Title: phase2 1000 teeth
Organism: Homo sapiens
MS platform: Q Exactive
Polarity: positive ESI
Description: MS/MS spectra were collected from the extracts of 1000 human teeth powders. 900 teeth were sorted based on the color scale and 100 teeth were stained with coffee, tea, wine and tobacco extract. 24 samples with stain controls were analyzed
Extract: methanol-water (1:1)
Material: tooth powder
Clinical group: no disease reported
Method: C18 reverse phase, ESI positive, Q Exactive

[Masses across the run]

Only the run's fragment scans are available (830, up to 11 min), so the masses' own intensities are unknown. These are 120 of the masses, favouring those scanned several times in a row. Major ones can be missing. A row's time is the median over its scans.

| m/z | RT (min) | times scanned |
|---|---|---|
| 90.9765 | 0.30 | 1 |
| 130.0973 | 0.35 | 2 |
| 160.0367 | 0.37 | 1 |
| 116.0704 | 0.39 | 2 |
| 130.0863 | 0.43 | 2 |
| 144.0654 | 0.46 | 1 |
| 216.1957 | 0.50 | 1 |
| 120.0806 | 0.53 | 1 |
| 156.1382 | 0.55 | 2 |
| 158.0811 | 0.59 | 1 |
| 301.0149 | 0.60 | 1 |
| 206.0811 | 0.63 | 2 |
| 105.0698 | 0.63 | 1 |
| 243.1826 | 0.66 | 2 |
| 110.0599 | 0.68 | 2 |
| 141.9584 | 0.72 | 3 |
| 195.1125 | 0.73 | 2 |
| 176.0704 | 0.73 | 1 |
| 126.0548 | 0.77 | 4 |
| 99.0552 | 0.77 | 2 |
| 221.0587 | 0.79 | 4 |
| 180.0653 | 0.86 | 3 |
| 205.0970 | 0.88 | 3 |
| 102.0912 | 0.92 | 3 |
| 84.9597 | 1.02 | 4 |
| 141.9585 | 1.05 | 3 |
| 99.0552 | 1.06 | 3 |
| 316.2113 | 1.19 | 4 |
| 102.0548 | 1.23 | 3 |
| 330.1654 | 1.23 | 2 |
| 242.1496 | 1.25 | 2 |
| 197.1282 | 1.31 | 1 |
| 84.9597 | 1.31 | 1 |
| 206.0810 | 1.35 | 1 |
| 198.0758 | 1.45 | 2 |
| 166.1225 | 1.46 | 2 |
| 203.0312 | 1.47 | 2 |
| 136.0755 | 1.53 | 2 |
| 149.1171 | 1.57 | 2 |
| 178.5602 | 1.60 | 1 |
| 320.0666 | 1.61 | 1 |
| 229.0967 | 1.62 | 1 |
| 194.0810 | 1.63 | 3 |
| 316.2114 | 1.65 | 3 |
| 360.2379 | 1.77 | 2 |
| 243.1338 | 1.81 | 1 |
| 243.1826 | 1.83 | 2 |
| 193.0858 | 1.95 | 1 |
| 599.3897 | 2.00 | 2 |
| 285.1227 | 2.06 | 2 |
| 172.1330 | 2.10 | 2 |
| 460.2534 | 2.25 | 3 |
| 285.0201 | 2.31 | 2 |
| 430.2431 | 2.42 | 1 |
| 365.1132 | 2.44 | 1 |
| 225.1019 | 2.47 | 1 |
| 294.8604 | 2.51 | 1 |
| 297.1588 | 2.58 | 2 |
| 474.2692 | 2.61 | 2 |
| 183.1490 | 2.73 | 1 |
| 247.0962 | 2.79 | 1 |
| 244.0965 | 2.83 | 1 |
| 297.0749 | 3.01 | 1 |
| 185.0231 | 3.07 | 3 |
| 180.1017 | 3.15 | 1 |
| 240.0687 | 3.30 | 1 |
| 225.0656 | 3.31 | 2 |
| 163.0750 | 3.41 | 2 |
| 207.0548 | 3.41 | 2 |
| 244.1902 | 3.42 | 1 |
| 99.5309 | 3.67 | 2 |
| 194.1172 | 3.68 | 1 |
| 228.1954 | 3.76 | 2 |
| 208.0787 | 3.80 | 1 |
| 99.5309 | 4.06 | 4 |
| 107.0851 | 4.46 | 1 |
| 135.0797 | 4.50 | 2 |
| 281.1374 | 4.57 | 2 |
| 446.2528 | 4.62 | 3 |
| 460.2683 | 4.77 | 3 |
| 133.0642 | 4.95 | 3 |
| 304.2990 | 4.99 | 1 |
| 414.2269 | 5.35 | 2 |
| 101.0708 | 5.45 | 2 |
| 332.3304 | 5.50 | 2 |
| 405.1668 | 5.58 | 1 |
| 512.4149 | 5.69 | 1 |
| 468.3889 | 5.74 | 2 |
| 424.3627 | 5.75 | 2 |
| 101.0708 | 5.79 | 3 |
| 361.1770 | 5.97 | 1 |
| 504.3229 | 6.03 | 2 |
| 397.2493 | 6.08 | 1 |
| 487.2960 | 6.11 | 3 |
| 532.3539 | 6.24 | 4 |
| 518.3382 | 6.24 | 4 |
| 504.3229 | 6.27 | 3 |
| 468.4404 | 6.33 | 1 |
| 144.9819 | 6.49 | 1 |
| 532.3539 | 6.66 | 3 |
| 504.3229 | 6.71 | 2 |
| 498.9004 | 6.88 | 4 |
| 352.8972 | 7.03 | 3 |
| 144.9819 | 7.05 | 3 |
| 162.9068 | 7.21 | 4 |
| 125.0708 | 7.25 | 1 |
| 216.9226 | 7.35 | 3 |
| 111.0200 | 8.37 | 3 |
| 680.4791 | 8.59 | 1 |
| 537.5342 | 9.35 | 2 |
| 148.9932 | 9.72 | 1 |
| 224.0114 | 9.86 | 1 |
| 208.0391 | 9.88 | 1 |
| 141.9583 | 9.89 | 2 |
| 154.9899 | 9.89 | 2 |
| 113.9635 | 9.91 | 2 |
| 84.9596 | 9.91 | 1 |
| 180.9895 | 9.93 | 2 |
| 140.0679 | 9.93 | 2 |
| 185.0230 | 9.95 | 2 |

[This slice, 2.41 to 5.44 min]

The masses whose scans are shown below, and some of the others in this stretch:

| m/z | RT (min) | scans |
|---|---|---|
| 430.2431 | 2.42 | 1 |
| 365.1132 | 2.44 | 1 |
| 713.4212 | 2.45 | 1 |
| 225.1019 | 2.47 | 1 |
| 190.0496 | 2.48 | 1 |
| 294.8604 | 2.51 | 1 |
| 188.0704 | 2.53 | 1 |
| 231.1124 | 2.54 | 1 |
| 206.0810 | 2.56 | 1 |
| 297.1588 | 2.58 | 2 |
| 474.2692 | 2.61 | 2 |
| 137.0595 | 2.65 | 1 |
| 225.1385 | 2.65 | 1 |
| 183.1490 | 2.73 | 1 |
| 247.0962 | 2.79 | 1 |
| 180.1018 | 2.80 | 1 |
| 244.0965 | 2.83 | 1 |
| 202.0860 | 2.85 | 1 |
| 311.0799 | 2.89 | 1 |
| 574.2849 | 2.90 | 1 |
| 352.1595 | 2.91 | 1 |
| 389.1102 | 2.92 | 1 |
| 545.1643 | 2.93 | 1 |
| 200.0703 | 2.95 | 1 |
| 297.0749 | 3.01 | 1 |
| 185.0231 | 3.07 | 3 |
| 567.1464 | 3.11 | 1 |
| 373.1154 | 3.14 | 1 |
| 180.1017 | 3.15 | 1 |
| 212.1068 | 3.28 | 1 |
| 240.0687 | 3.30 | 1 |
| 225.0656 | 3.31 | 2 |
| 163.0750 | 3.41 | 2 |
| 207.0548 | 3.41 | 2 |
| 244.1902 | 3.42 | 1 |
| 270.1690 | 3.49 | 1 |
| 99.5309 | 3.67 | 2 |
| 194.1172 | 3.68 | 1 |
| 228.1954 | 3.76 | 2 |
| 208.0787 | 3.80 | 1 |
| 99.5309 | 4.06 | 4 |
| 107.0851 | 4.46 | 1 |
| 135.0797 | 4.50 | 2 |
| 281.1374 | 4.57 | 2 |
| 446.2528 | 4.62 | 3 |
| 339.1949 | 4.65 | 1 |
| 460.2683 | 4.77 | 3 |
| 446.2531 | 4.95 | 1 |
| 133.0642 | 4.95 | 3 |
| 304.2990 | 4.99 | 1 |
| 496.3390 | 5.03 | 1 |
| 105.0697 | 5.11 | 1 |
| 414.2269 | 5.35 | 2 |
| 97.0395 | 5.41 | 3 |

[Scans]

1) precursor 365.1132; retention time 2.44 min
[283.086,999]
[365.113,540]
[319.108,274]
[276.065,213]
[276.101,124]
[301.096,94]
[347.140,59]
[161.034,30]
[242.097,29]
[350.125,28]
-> Likely formula C20H16N2O5 ([M+H]+, ion C20H17N2O5+). Confidence 0.74.
Peak formulas, by exact mass: 365.113: precursor | 319.108: C19H15N2O3+ | 301.096: C19H13N2O2+ | 283.086: C19H11N2O+ | 276.101: C18H14NO2+ | 276.065: C17H10NO3+

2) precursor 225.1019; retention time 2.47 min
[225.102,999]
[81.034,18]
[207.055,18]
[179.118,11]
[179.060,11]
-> Best ion formula, uncertain: C14H13N2O+. Confidence 0.83.
Peak formulas, by exact mass: 225.102: precursor | 179.060: C12H7N2+ | 81.034: C5H5O+

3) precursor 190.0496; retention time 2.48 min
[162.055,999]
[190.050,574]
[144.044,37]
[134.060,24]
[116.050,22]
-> [M+H]+ of C10H7NO3; best candidate, uncertain: Kynurenic acid, O=C(O)c1cc(=O)c2ccccc2[nH]1. Confidence 0.65.
Candidates for C10H7NO3 [M+H]+, with the chance of each: 65% Kynurenic acid, O=C(O)c1cc(=O)c2ccccc2[nH]1 | 5% 8-hydroxy-2-quinolinecarboxylic acid, O=C(O)c1ccc2cccc(O)c2n1 | 30% other
Peak formulas, by exact mass: 190.050: precursor | 162.055: C9H8NO2+

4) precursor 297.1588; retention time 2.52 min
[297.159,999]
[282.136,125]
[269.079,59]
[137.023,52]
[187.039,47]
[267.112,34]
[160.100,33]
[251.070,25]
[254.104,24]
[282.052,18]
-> Unassigned.

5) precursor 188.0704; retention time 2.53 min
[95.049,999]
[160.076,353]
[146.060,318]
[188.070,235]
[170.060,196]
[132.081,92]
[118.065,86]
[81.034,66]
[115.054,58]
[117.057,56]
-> Ion formula C11H10NO2+; adduct and structure open. Confidence 1.00.
Peak formulas, by exact mass: 188.070: precursor | 170.060: C11H8NO+ | 160.076: C10H10NO+ | 146.060: C9H8NO+ | 132.081: C9H10N+ | 118.065: C8H8N+ | 115.054: C9H7+ | 95.049: C6H7O+ | 81.034: C5H5O+

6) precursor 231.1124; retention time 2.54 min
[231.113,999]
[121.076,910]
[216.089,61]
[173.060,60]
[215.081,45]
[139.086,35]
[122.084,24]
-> Likely formula C13H14N2O2 ([M+H]+, ion C13H15N2O2+). Confidence 0.72.
Peak formulas, by exact mass: 231.113: precursor | 215.081: C12H11N2O2+ | 173.060: C11H9O2+ | 121.076: C7H9N2+

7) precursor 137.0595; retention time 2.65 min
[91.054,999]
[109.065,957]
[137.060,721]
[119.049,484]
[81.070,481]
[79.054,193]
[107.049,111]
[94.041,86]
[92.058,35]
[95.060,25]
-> Ion formula C8H9O2+; adduct and structure open. Confidence 1.00.
Candidates for C8H8O2 [M+H]+, with the chance of each: 10% Phenylacetic acid, O=C(O)Cc1ccccc1 | 3% 5-[(E)-but-2-enylidene]furan-2-one, CC=CC=C1C=CC(=O)O1 | 87% other
Peak formulas, by exact mass: 137.060: precursor | 119.049: C8H7O+ | 109.065: C7H9O+ | 107.049: C7H7O+ | 91.054: C7H7+ | 81.070: C6H9+ | 79.054: C6H7+

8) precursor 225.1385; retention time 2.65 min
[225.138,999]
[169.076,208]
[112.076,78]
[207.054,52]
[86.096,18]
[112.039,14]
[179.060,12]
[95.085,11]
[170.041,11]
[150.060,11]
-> Likely formula C15H16N2 ([M+H]+, ion C15H17N2+). Confidence 0.74.
Peak formulas, by exact mass: 225.138: precursor | 169.076: C11H9N2+ | 95.085: C7H11+ | 86.096: C5H12N+

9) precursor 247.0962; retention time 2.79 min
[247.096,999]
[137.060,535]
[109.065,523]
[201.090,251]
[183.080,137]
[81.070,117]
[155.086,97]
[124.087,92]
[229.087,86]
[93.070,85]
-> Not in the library, but it fragments like piceatannol (Oc1cc(O)cc(C=Cc2ccc(O)c(O)c2)c1) offset by +2.0157 = +H2. That gives C14H14O4 ([M+H]+). The formula is firmer than the structure.
Peak formulas, by exact mass: 247.096: precursor | 229.087: C14H13O3+ | 201.090: C13H13O2+ | 183.080: C13H11O+ | 155.086: C12H11+ | 137.060: C8H9O2+ | 109.065: C7H9O+ | 93.070: C7H9+ | 81.070: C6H9+

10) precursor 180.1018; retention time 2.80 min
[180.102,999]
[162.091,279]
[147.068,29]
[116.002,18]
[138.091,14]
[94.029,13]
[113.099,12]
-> Likely formula C10H13NO2 ([M+H]+, ion C10H14NO2+). Confidence 0.90.
Peak formulas, by exact mass: 180.102: precursor | 162.091: C10H12NO+ | 147.068: C9H9NO+• | 138.091: C8H12NO+ | 94.029: C5H4NO+

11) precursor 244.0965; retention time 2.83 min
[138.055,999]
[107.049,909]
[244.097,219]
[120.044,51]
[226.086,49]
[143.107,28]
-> Likely formula C14H13NO3 ([M+H]+, ion C14H14NO3+). Confidence 0.99. Likely class: Benzene and substituted derivatives.
Peak formulas, by exact mass: 244.097: precursor | 226.086: C14H12NO2+ | 138.055: C7H8NO2+ | 120.044: C7H6NO+ | 107.049: C7H7O+

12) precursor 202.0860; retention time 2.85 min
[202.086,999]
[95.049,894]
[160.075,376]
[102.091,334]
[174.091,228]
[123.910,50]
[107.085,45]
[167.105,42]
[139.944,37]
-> Ion formula C12H12NO2+; adduct and structure open. Confidence 0.99.
Peak formulas, by exact mass: 202.086: precursor | 174.091: C11H12NO+ | 160.075: C10H10NO+ | 95.049: C6H7O+

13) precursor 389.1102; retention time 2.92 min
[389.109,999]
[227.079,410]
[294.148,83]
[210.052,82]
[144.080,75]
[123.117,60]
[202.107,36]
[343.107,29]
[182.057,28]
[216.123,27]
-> [M+Na]+ of C20H18N2O5, probably N-Caffeoyltryptophan, O=C(C=Cc1ccc(O)c(O)c1)NC(Cc1c[nH]c2ccccc12)C(=O)O. Confidence 0.71. Likely class: Carboxylic acids and derivatives. This ion alone may not settle the call.
Peak formulas, by exact mass: 389.109: precursor | 227.079: C11H12N2NaO2+ | 210.052: C11H9NNaO2+ | 182.057: C10H9NNaO+ | 144.080: C10H10N+

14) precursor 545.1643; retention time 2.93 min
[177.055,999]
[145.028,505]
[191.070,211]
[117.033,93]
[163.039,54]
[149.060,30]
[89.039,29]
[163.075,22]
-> Likely formula C27H28O12 ([M+H]+, ion C27H29O12+). Confidence 1.00. Likely class: Organooxygen compounds.
Candidates for C27H28O12 [M+H]+, with the chance of each: 22% COc1ccc(C=CC(=O)OC2CC(O)(C(=O)O)CC(O)C2OC(=O)C=Cc2ccc(O)c(OC)c2)cc1O | 6% 4,5-Diferuloylquinic acid, COc1cc(C=CC(=O)OC2CC(O)(C(=O)O)CC(O)C2OC(=O)C=Cc2ccc(O)c(OC)c2)ccc1O | 3% 3,5-Diferuloylquinic acid, COc1cc(C=CC(=O)OC2CC(O)(C(=O)O)CC(OC(=O)C=Cc3ccc(O)c(OC)c3)C2O)ccc1O | 69% other
Peak formulas, by exact mass: 191.070: C11H11O3+ | 177.055: C10H9O3+ | 163.039: C9H7O3+ | 145.028: C9H5O2+ | 117.033: C8H5O+

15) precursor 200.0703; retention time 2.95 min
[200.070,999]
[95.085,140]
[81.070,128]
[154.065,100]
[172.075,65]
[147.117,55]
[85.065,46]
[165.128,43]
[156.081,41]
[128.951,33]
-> Best ion formula, uncertain: C12H10NO2+.

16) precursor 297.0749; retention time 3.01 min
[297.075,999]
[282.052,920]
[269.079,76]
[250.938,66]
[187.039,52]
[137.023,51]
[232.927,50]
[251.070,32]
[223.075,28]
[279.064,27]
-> Best ion formula, uncertain: C17H13O5+. Confidence 0.51.
Peak formulas, by exact mass: 297.075: precursor | 282.052: C16H10O5+• | 187.039: C11H7O3+ | 137.023: C7H5O3+

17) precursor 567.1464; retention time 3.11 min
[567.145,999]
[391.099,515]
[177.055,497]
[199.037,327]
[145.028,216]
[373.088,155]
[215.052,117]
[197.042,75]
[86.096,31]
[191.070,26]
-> Tentatively 3,5-Diferuloylquinic acid, COc1cc(C=CC(=O)OC2CC(O)(C(=O)O)CC(OC(=O)C=Cc3ccc(O)c(OC)c3)C2O)ccc1O or a related isomer (C27H28O12, [M+Na]+). Confidence 0.53. Likely class: Organooxygen compounds.
Peak formulas, by exact mass: 567.145: precursor | 391.099: C17H20NaO9+ | 373.088: C17H18NaO8+ | 215.052: C7H12NaO6+ | 199.037: C10H8NaO3+ | 197.042: C7H10NaO5+ | 191.070: C11H11O3+ | 177.055: C10H9O3+ | 145.028: C9H5O2+

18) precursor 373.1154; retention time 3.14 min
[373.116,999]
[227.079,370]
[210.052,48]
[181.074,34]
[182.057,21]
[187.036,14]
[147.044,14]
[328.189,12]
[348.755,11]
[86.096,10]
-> Tentatively O=C(C=Cc1ccc(O)cc1)NC(Cc1c[nH]c2ccccc12)C(=O)O or a related isomer (C20H18N2O4, [M+Na]+). Confidence 0.51. Likely class: Carboxylic acids and derivatives.
Candidates for C20H18N2O4 [M+Na]+, with the chance of each: 18% O=C(C=Cc1ccc(O)cc1)NC(Cc1c[nH]c2ccccc12)C(=O)O | 9% O=C(C=Cc1ccccc1O)NC(Cc1c[nH]c2ccccc12)C(=O)O | 3% O=C(C=Cc1cccc(O)c1)NC(Cc1c[nH]c2ccccc12)C(=O)O (in silico) | 70% other
Peak formulas, by exact mass: 373.116: precursor | 227.079: C11H12N2NaO2+ | 210.052: C11H9NNaO2+ | 182.057: C10H9NNaO+ | 181.074: C10H10N2Na+

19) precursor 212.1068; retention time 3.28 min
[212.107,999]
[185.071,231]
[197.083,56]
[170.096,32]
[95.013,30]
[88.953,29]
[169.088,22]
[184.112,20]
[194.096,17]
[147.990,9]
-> Best ion formula, uncertain: C14H14NO+. This ion alone may not settle the call.

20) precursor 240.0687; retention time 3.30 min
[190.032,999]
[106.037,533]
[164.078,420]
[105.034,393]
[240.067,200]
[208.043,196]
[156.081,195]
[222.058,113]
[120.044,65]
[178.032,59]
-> Likely formula C11H13NO3S ([M+H]+, ion C11H14NO3S+). Confidence 0.75.
Peak formulas, by exact mass: 240.067: precursor | 222.058: C11H12NO2S+ | 208.043: C10H10NO2S+ | 190.032: C10H8NOS+ | 178.032: C9H8NOS+ | 156.081: C11H10N+ | 120.044: C7H6NO+ | 105.034: C7H5O+

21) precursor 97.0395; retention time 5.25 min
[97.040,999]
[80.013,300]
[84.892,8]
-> Likely formula C4H4N2O ([M+H]+, ion C4H5N2O+). This scan alone may not settle the call. Confidence 0.89.
Candidates for C4H4N2O [M+H]+, with the chance of each: 14% Pyrimidone, Oc1ncccn1 | 7% 3(2H)-Pyridazinone, O=c1cccn[nH]1 | 79% other
Peak formulas, by exact mass: 97.040: precursor | 80.013: C4H2NO+

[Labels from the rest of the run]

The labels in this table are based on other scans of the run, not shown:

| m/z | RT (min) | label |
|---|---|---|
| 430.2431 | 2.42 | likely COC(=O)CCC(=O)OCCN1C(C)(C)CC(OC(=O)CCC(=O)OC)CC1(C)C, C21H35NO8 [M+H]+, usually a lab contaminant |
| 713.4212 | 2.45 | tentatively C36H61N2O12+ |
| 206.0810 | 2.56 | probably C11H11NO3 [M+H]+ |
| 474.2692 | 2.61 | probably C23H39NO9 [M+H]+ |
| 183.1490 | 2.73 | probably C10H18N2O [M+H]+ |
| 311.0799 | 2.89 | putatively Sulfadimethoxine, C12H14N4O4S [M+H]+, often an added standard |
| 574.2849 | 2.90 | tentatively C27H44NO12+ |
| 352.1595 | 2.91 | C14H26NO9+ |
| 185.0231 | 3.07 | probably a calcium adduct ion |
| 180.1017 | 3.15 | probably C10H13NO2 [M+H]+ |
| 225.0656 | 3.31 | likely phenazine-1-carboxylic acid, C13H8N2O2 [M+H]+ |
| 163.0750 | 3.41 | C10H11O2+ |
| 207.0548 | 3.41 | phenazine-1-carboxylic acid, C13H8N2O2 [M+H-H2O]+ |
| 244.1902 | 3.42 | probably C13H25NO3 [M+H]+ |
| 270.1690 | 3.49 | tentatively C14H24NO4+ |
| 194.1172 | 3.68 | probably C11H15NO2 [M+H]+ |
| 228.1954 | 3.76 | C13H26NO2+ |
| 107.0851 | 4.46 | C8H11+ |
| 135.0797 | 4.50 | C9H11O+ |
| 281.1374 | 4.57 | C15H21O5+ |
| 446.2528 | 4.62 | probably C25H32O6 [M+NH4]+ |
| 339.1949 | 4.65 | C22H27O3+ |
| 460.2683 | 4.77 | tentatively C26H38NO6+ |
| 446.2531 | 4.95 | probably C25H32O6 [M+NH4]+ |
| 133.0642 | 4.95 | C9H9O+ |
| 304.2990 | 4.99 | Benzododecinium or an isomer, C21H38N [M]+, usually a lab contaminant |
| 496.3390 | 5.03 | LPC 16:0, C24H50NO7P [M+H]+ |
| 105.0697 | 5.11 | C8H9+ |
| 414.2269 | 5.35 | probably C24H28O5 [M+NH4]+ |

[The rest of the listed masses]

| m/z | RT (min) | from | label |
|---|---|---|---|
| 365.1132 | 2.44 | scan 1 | probably C20H16N2O5 [M+H]+ |
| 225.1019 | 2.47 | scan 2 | tentatively C14H13N2O+ |
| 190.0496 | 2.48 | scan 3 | tentatively Kynurenic acid, C10H7NO3 [M+H]+ |
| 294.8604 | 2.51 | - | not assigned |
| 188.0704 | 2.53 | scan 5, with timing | probably [M+H-H2O]+ of the molecule that gives 206.0810 (C11H11NO3) |
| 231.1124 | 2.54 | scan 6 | probably C13H14N2O2 [M+H]+ |
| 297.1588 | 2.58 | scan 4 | not assigned |
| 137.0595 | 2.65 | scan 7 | C8H9O2+ |
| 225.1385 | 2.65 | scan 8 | probably C15H16N2 [M+H]+ |
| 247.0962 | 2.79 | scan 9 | probably C14H14O4 [M+H]+ |
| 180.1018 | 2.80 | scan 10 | probably C10H13NO2 [M+H]+ |
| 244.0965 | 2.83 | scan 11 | probably C14H13NO3 [M+H]+ |
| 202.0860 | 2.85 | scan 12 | C12H12NO2+ |
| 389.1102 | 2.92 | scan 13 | likely N-Caffeoyltryptophan, C20H18N2O5 [M+Na]+ |
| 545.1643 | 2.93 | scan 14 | probably C27H28O12 [M+H]+ |
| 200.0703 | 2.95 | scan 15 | tentatively C12H10NO2+ |
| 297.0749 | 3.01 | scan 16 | tentatively C17H13O5+ |
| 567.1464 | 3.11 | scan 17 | tentatively 3,5-Diferuloylquinic acid or an isomer, C27H28O12 [M+Na]+ |
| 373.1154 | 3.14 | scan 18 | tentatively O=C(C=Cc1ccc(O)cc1)NC(Cc1c[nH]c2ccccc12)C(=O)O or an isomer, C20H18N2O4 [M+Na]+ |
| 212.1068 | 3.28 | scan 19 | tentatively C14H14NO+ |
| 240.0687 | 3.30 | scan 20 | probably C11H13NO3S [M+H]+ |
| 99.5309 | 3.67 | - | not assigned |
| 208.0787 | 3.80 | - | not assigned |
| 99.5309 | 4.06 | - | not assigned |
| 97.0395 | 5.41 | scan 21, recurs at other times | probably C4H4N2O [M+H]+ (perhaps background, or a peak's tail) |

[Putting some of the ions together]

- At 2.56 min, 2 masses probably come from one molecule, C11H11NO3: 206.0810 [M+H]+ and 188.0704 [M+H-H2O]+.